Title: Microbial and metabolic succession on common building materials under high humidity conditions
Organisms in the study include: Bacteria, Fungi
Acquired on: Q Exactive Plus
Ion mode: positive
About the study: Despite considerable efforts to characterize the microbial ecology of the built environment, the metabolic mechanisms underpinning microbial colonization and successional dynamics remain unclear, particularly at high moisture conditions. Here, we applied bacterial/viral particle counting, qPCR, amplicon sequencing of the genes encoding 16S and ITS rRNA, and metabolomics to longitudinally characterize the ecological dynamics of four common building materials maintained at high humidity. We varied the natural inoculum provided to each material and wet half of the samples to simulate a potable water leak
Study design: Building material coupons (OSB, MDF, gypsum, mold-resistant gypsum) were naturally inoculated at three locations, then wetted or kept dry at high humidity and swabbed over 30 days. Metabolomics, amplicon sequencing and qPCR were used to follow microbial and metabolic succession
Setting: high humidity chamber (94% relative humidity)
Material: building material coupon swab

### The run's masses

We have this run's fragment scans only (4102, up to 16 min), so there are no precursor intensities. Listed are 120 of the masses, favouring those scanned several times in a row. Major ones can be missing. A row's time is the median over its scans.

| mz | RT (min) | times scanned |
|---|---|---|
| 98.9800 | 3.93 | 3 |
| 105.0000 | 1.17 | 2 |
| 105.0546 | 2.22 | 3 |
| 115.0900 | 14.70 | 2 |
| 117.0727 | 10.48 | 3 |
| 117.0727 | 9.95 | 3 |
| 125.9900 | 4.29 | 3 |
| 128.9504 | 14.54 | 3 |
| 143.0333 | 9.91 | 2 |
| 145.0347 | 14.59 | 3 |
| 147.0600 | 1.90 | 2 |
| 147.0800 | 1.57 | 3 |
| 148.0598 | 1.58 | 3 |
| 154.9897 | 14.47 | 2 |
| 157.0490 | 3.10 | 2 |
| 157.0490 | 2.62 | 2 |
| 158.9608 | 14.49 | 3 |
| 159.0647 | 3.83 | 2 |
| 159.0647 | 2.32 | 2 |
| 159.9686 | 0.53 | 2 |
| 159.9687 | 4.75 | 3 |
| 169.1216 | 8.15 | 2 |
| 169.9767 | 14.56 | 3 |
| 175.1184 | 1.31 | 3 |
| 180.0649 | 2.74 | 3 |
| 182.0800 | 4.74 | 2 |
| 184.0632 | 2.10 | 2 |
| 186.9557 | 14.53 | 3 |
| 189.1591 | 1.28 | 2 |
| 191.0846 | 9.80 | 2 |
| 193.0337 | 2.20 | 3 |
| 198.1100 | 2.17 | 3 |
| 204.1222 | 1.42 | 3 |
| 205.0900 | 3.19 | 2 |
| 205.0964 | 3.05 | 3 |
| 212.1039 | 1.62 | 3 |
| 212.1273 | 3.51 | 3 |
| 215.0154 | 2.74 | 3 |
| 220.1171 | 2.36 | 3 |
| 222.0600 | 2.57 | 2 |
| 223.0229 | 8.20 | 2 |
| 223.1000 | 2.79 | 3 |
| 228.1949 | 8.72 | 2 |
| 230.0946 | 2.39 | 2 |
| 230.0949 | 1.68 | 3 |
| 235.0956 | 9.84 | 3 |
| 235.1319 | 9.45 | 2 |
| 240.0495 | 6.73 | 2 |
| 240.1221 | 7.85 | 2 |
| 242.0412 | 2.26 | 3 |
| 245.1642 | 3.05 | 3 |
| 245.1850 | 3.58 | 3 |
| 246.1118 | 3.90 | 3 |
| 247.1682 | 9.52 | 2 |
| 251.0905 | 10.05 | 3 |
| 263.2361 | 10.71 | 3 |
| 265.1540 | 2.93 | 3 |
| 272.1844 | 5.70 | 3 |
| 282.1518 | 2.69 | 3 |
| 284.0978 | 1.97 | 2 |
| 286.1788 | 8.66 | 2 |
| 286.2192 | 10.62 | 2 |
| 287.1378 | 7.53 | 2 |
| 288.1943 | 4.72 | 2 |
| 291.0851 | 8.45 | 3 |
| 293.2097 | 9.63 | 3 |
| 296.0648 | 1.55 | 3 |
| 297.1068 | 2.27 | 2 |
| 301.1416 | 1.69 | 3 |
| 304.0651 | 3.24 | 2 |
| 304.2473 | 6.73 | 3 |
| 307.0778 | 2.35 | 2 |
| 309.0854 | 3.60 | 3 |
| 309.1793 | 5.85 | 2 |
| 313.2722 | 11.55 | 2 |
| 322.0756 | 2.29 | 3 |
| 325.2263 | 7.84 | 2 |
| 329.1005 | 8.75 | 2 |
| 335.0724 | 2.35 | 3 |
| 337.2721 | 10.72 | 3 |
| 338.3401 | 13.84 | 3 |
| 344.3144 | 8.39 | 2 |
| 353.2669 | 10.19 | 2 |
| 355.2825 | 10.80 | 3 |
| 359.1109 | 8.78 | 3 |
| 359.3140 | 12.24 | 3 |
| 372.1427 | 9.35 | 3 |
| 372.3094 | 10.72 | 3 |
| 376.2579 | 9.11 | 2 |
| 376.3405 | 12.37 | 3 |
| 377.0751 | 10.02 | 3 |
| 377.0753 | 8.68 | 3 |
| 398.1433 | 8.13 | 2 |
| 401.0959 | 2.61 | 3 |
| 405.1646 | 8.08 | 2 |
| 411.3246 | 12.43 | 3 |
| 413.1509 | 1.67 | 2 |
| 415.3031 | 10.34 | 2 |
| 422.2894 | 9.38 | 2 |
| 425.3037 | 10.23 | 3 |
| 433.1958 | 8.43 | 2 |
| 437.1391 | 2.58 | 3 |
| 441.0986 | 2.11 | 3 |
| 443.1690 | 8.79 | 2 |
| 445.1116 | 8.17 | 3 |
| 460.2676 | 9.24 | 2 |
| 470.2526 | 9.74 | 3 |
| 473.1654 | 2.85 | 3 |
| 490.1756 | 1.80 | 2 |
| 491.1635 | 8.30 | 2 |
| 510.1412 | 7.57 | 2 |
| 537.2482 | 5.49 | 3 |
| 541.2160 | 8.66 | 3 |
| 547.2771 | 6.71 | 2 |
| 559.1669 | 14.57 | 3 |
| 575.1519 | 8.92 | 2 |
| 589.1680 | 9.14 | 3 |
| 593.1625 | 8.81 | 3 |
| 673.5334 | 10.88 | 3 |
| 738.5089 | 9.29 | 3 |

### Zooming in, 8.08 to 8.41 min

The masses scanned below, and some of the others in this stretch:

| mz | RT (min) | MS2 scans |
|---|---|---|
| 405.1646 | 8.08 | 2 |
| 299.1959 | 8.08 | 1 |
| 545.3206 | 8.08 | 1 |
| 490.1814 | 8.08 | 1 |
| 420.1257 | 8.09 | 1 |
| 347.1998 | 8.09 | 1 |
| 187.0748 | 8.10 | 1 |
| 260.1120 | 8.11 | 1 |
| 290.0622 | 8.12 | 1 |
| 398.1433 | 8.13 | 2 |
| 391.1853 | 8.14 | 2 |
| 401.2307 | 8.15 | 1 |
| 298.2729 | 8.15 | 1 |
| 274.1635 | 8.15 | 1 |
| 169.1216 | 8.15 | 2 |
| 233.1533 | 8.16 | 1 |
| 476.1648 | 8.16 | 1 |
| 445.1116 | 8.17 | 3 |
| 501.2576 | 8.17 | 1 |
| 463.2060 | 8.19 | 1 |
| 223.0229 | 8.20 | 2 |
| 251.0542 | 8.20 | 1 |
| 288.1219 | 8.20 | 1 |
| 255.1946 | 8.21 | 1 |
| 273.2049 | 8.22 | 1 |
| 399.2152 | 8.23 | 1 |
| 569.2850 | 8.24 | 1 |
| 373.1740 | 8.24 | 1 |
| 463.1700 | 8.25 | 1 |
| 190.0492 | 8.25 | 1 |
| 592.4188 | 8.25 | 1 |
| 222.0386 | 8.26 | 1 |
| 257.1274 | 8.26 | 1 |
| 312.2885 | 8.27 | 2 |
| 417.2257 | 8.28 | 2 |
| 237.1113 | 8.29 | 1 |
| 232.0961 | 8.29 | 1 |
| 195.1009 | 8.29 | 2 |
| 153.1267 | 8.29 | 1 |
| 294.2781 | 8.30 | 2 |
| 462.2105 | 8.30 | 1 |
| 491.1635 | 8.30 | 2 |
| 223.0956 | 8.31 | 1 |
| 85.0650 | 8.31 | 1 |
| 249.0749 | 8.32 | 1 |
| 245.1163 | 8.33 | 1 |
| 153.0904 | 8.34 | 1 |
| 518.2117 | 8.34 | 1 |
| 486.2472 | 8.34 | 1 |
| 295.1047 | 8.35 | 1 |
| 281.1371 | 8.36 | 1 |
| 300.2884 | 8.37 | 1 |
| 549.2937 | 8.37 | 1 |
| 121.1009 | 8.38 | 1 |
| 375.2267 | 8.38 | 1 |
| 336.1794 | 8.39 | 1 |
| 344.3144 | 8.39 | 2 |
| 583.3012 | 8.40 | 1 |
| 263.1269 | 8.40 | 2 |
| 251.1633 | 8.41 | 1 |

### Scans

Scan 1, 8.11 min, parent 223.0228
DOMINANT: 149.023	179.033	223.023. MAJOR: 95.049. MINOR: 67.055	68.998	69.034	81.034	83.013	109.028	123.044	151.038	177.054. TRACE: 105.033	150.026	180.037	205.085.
The ion is C10H7O6+. Confidence 0.98.
Peak formulas, by exact mass: 68.998: C3HO2+; 83.013: C4H3O2+; 105.033: C7H5O+; 109.028: C6H5O2+; 123.044: C7H7O2+; 149.023: C8H5O3+; 151.038: C8H7O3+; 179.033: C9H7O4+; 223.023: precursor

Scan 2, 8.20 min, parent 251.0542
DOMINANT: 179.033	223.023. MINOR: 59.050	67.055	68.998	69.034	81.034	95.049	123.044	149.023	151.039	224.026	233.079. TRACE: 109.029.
C12H11O6+; most likely C12H10O6 as [M+H]+. No structure assigned. Confidence 0.99.
Peak formulas, by exact mass: 67.055: C5H7+; 68.998: C3HO2+; 69.034: C4H5O+; 81.034: C5H5O+; 95.049: C6H7O+; 109.029: C6H5O2+; 123.044: C7H7O2+; 149.023: C8H5O3+; 151.039: C8H7O3+; 179.033: C9H7O4+; 223.023: C10H7O6+

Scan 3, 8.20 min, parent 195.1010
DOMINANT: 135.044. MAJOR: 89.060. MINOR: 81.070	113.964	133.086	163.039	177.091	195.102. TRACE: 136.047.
The ion is C11H15O3+. Confidence 1.00.
Peak formulas, by exact mass: 81.070: C6H9+; 135.044: C8H7O2+; 177.091: C11H13O2+; 195.102: precursor

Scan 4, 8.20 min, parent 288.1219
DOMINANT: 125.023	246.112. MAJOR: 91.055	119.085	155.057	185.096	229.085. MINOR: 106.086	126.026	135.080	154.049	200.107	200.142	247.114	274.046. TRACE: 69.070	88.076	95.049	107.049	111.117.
C16H17NO4, [M+H]+: Pyrophen or an isomer (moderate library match). COc1cc(C(Cc2ccccc2)NC(C)=O)oc(=O)c1.
Peak formulas, by exact mass: 91.055: C7H7+; 125.023: C6H5O3+; 154.049: C7H8NO3+; 155.057: C7H9NO3+•; 185.096: C13H13O+; 200.107: C13H14NO+; 229.085: C14H13O3+; 246.112: C14H16NO3+

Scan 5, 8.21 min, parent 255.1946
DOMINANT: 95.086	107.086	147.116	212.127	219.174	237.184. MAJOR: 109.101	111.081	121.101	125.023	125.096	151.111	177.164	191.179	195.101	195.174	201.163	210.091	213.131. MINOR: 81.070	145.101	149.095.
The ion is C15H27O3+. Confidence 1.00.
Peak formulas, by exact mass: 81.070: C6H9+; 95.086: C7H11+; 107.086: C8H11+; 109.101: C8H13+; 111.081: C7H11O+; 121.101: C9H13+; 125.096: C8H13O+; 151.111: C10H15O+; 177.164: C13H21+; 191.179: C14H23+; 195.174: C13H23O+; 201.163: C15H21+; 219.174: C15H23O+; 237.184: C15H25O2+

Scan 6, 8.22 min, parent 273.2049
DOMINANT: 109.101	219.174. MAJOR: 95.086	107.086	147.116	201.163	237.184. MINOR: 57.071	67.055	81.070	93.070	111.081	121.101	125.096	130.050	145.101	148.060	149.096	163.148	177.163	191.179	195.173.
C15H29O4+; most likely C15H28O4 as [M+H]+. No structure assigned. Confidence 0.88.
Peak formulas, by exact mass: 57.071: C4H9+; 67.055: C5H7+; 81.070: C6H9+; 93.070: C7H9+; 95.086: C7H11+; 107.086: C8H11+; 109.101: C8H13+; 111.081: C7H11O+; 121.101: C9H13+; 125.096: C8H13O+; 145.101: C11H13+; 147.116: C11H15+; 149.096: C10H13O+; 163.148: C12H19+; 177.163: C13H21+; 191.179: C14H23+; 195.173: C13H23O+; 201.163: C15H21+; 219.174: C15H23O+; 237.184: C15H25O2+

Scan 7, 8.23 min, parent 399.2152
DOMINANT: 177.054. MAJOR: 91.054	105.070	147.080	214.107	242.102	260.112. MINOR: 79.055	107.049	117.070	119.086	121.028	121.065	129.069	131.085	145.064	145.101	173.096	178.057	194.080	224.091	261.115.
The ion is C24H31O5+. Confidence 0.95.
Peak formulas, by exact mass: 79.055: C6H7+; 91.054: C7H7+; 105.070: C8H9+; 107.049: C7H7O+; 117.070: C9H9+; 119.086: C9H11+; 121.028: C7H5O2+; 121.065: C8H9O+; 129.069: C10H9+; 131.085: C10H11+; 145.064: C10H9O+; 145.101: C11H13+; 147.080: C10H11O+; 173.096: C12H13O+; 177.054: C10H9O3+

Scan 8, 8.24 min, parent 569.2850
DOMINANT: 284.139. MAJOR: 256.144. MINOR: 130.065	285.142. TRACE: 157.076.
The ion is C32H37N6O4+. Confidence 1.00.
Peak formulas, by exact mass: 130.065: C9H8N+; 157.076: C10H9N2+; 256.144: C15H18N3O+; 284.139: C16H18N3O2+

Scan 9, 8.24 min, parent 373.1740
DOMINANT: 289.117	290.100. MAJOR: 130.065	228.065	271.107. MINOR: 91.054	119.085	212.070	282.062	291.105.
C20H25N2O5+; most likely C20H24N2O5 as [M+H]+. No structure assigned. Confidence 0.89.
Peak formulas, by exact mass: 91.054: C7H7+; 119.085: C9H11+; 130.065: C9H8N+; 212.070: C13H10NO2+; 228.065: C13H10NO3+; 271.107: C15H15N2O3+; 289.117: C15H17N2O4+
Possible structures for C20H24N2O5 [M+H]+ (probability): 44% Penipyridone F, CC(C)CC(=O)NC(=O)c1cn(CCO)c(C(O)c2ccccc2)cc1=O; 14% CC(C)CC(=O)NCCn1cc(C(=O)O)c(=O)cc1C(O)c1ccccc1; 11% CC(C)CC(=O)OC(c1ccccc1)c1cc(=O)c(C(N)=O)cn1CCO; 4% CC(C)CC(=O)NC(=O)c1c[nH]c(C=CCCC=CC=CC(=O)O)cc1=O; 27% not listed

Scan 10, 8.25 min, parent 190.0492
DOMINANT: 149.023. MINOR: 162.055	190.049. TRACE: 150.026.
The ion is C10H8NO3+. Confidence 0.99.
Peak formulas, by exact mass: 149.023: C8H5O3+; 162.055: C9H8NO2+; 190.049: precursor

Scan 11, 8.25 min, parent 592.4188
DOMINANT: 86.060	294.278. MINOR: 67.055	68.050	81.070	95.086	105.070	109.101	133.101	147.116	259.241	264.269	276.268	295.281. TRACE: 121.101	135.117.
Tentative composition C34H58NO7+. Confidence 0.59.
Peak formulas, by exact mass: 67.055: C5H7+; 68.050: C4H6N+; 81.070: C6H9+; 86.060: C4H8NO+; 95.086: C7H11+; 105.070: C8H9+; 109.101: C8H13+; 121.101: C9H13+; 133.101: C10H13+; 135.117: C10H15+; 147.116: C11H15+; 259.241: C19H31+; 264.269: C18H34N+; 276.268: C19H34N+; 294.278: C19H36NO+

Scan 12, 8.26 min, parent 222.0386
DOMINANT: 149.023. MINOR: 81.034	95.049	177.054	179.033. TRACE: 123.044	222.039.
Tentative composition C10H8NO5+. Confidence 0.81.
Peak formulas, by exact mass: 81.034: C5H5O+; 123.044: C7H7O2+; 149.023: C8H5O3+; 179.033: C9H7O4+; 222.039: precursor

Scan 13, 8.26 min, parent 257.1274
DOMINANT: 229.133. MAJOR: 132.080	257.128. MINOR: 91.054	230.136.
The ion is C15H17N2O2+. Confidence 1.00.
Peak formulas, by exact mass: 91.054: C7H7+; 132.080: C9H10N+; 229.133: C14H17N2O+; 257.128: precursor

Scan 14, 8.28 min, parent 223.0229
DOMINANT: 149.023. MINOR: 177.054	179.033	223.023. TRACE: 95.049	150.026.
C10H7O6+; most likely C10H6O6 as [M+H]+. No structure assigned. Confidence 0.86.
Peak formulas, by exact mass: 149.023: C8H5O3+; 179.033: C9H7O4+; 223.023: precursor

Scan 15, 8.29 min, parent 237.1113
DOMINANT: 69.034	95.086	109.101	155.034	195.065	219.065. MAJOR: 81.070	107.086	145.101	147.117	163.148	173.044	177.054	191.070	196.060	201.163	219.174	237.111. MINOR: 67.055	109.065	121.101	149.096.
C13H17O4+; most likely C13H16O4 as [M+H]+. No structure assigned. Confidence 0.84.
Peak formulas, by exact mass: 67.055: C5H7+; 69.034: C4H5O+; 81.070: C6H9+; 95.086: C7H11+; 107.086: C8H11+; 109.065: C7H9O+; 109.101: C8H13+; 121.101: C9H13+; 145.101: C11H13+; 147.117: C11H15+; 149.096: C10H13O+; 155.034: C7H7O4+; 177.054: C10H9O3+; 191.070: C11H11O3+; 195.065: C10H11O4+; 237.111: precursor
Possible structures for C13H16O4 [M+H]+ (probability): 8% C=C(C)C(=O)OC1C2CC3C1OC(=O)C3C2C; 6% C=C(C)C(=O)OC1C2OC(=O)C3CC1(C)CC32; 3% C=C(C)C(=O)OC1C2CC3C(=O)OC1(C)C3C2; 83% not listed

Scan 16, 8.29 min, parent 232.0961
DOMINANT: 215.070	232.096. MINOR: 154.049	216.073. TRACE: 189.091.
Tentative composition C13H14NO3+. Confidence 0.84.
Peak formulas, by exact mass: 154.049: C7H8NO3+; 189.091: C12H13O2+; 215.070: C13H11O3+; 232.096: precursor

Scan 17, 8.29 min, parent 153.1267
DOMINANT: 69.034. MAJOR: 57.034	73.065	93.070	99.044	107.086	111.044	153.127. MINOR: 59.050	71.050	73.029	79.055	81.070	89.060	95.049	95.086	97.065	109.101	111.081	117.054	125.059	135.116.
The ion is C10H17O+. Confidence 1.00.
Peak formulas, by exact mass: 57.034: C3H5O+; 59.050: C3H7O+; 69.034: C4H5O+; 71.050: C4H7O+; 73.065: C4H9O+; 79.055: C6H7+; 81.070: C6H9+; 93.070: C7H9+; 95.049: C6H7O+; 95.086: C7H11+; 97.065: C6H9O+; 107.086: C8H11+; 109.101: C8H13+; 111.081: C7H11O+; 135.116: C10H15+; 153.127: precursor

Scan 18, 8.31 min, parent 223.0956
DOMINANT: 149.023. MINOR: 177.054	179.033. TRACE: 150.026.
Diethyl phthalate, CCOC(=O)c1ccccc1C(=O)OCC or a close isomer (C12H14O4, [M+H]+). Confidence 0.91. Class: Benzene and substituted derivatives.
Peak formulas, by exact mass: 149.023: C8H5O3+; 177.054: C10H9O3+; 179.033: C9H7O4+
Possible structures for C12H14O4 [M+H]+ (probability): 46% Diethyl phthalate, CCOC(=O)c1ccccc1C(=O)OCC; 54% not listed

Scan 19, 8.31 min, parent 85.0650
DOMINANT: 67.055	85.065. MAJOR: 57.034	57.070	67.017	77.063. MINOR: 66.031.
Mass differences fit H2O to 67.055, CO to 57.070, C2H4 to 57.034. Small ions: 67.055 C5H7+, 57.070 C4H9+. Formula: undetermined. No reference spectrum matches.

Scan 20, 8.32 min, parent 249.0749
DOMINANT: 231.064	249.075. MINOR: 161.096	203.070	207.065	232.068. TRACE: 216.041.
The ion is C13H13O5+. Confidence 1.00.
Peak formulas, by exact mass: 161.096: C11H13O+; 203.070: C12H11O3+; 207.065: C11H11O4+; 231.064: C13H11O4+; 249.075: precursor

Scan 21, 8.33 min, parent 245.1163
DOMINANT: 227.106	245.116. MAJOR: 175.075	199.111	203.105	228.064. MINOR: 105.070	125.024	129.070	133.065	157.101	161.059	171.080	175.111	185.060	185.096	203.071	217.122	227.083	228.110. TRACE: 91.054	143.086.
The ion is C15H17O3+. Confidence 1.00.
Peak formulas, by exact mass: 91.054: C7H7+; 105.070: C8H9+; 125.024: C6H5O3+; 129.070: C10H9+; 133.065: C9H9O+; 143.086: C11H11+; 157.101: C12H13+; 161.059: C10H9O2+; 171.080: C12H11O+; 175.075: C11H11O2+; 175.111: C12H15O+; 185.060: C12H9O2+; 185.096: C13H13O+; 199.111: C14H15O+; 203.071: C12H11O3+; 217.122: C14H17O2+; 227.106: C15H15O2+; 245.116: precursor

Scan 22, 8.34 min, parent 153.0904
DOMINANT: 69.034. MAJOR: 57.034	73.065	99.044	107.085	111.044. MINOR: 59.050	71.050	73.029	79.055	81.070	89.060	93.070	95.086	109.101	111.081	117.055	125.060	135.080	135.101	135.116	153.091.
The ion is C9H13O2+. Confidence 0.99.
Peak formulas, by exact mass: 57.034: C3H5O+; 59.050: C3H7O+; 69.034: C4H5O+; 71.050: C4H7O+; 73.029: C3H5O2+; 73.065: C4H9O+; 79.055: C6H7+; 81.070: C6H9+; 93.070: C7H9+; 95.086: C7H11+; 99.044: C5H7O2+; 107.085: C8H11+; 109.101: C8H13+; 111.044: C6H7O2+; 111.081: C7H11O+; 125.060: C7H9O2+; 135.080: C9H11O+; 153.091: precursor

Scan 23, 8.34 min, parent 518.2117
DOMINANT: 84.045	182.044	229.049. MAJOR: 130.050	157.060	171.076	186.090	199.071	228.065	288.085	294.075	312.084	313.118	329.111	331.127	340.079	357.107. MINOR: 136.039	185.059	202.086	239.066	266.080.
Small ions: 171.076 C7H11N2O3+, 157.060 C6H9N2O3+, 130.050 C5H8NO3+, 84.045 C4H6NO+. Often a marker: 84.045 (glutamate or glutamine fragment); isomers are possible. Ranked ion formulas (unconfirmed): C25H32N3O9+ 0.22. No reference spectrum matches.

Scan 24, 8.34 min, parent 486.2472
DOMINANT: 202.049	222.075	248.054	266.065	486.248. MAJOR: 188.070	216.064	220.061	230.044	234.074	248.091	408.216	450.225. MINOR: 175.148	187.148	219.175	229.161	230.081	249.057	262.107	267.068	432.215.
Tentative composition C27H36NO7+. Another ion of the same compound would help confirm this. Confidence 0.51.
Peak formulas, by exact mass: 175.148: C13H19+; 187.148: C14H19+; 188.070: C11H10NO2+; 202.049: C11H8NO3+; 216.064: C12H10NO3+; 219.175: C15H23O+; 220.061: C11H10NO4+; 222.075: C11H12NO4+; 230.044: C12H8NO4+; 230.081: C13H12NO3+; 248.054: C12H10NO5+; 248.091: C13H14NO4+; 262.107: C14H16NO4+; 266.065: C12H12NO6+; 408.216: C25H30NO4+; 432.215: C27H30NO4+; 450.225: C27H32NO5+; 486.248: precursor

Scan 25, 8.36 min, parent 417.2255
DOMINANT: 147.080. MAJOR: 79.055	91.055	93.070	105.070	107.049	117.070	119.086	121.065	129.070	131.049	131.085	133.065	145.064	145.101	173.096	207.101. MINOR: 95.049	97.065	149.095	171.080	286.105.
C24H33O6+; most likely C24H32O6 as [M+H]+. No structure assigned. Confidence 0.82.
Peak formulas, by exact mass: 79.055: C6H7+; 91.055: C7H7+; 93.070: C7H9+; 95.049: C6H7O+; 97.065: C6H9O+; 105.070: C8H9+; 107.049: C7H7O+; 117.070: C9H9+; 119.086: C9H11+; 121.065: C8H9O+; 129.070: C10H9+; 131.049: C9H7O+; 131.085: C10H11+; 133.065: C9H9O+; 145.064: C10H9O+; 145.101: C11H13+; 147.080: C10H11O+; 149.095: C10H13O+; 171.080: C12H11O+; 173.096: C12H13O+; 207.101: C12H15O3+

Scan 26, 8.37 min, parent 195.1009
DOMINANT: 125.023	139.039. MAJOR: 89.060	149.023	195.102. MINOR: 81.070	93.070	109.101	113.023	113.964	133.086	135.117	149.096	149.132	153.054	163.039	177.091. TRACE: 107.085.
The ion is C11H15O3+. Confidence 1.00.
Peak formulas, by exact mass: 81.070: C6H9+; 93.070: C7H9+; 107.085: C8H11+; 109.101: C8H13+; 113.023: C5H5O3+; 125.023: C6H5O3+; 139.039: C7H7O3+; 149.096: C10H13O+; 153.054: C8H9O3+; 177.091: C11H13O2+; 195.102: precursor

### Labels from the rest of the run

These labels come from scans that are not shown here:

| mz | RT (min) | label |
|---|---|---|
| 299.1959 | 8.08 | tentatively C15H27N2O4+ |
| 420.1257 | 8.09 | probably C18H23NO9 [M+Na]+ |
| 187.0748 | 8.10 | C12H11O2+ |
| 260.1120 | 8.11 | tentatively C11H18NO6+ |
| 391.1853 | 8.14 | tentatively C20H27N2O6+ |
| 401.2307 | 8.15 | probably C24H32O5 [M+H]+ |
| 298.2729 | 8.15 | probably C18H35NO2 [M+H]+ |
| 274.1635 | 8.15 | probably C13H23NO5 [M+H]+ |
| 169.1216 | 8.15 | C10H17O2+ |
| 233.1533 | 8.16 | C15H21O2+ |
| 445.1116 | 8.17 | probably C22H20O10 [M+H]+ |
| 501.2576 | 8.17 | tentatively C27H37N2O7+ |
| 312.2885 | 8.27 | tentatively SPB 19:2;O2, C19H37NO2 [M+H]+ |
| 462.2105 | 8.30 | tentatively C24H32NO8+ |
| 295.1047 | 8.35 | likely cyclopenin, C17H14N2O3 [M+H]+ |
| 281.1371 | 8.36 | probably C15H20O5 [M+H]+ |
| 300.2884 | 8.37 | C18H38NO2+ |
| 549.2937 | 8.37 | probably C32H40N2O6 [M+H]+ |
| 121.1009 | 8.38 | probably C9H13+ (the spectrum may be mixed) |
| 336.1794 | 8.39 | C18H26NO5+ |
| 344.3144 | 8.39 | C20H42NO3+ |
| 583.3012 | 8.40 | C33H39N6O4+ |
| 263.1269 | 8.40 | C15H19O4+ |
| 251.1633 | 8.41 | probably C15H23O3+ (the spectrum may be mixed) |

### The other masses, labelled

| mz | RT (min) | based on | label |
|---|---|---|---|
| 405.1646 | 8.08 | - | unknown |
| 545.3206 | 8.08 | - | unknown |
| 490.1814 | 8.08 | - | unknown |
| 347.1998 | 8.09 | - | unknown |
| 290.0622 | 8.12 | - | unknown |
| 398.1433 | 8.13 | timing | probably [M+H]+ of the molecule that gives 420.1257 (C18H23NO9) |
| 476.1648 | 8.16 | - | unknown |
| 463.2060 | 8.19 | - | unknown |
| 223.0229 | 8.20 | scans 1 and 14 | probably C10H6O6 [M+H]+ |
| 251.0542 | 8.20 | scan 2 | probably C12H10O6 [M+H]+ |
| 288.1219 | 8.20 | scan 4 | tentatively Pyrophen or an isomer, C16H17NO4 [M+H]+ |
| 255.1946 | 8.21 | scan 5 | C15H27O3+ |
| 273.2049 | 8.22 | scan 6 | probably C15H28O4 [M+H]+ |
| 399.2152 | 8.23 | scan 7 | C24H31O5+ |
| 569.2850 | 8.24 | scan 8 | C32H37N6O4+ |
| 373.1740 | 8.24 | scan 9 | probably C20H24N2O5 [M+H]+ |
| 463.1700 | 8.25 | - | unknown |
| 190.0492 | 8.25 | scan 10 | C10H8NO3+ |
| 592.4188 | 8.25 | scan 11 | tentatively C34H58NO7+ |
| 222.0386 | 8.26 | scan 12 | tentatively C10H8NO5+ |
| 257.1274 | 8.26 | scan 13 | C15H17N2O2+ |
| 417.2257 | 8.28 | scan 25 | probably C24H32O6 [M+H]+ |
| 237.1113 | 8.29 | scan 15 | probably C13H16O4 [M+H]+ |
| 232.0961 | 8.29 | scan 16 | tentatively C13H14NO3+ |
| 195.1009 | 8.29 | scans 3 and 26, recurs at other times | C11H15O3+ (perhaps background, or a peak's tail) |
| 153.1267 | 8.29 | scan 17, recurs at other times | C10H17O+ (perhaps background, or a peak's tail) |
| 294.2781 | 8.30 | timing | probably [M+H-H2O]+ of the molecule that gives 312.2885 (tentatively SPB 19:2;O2) |
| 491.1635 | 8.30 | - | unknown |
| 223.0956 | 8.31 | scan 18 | Diethyl phthalate or an isomer, C12H14O4 [M+H]+, usually a lab contaminant |
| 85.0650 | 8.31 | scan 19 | unknown |
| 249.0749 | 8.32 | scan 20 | C13H13O5+ |
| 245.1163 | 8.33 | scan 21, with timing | probably [M+H-2H2O]+ of the molecule that gives 281.1371 (C15H20O5) |
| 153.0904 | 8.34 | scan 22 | C9H13O2+ |
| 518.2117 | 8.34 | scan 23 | unknown |
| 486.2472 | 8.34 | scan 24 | tentatively C27H36NO7+ |
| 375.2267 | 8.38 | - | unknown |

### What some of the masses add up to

- At 8.09 min, 2 masses probably come from one molecule, C18H23NO9: 420.1257 [M+Na]+ and 398.1433 [M+H]+.
- At 8.27 min, 2 masses probably come from one molecule, tentatively SPB 19:2;O2 (C19H37NO2): 312.2885 [M+H]+ and 294.2781 [M+H-H2O]+.
- At 8.36 min, 2 masses probably come from one molecule, C15H20O5: 281.1371 [M+H]+ and 245.1163 [M+H-2H2O]+.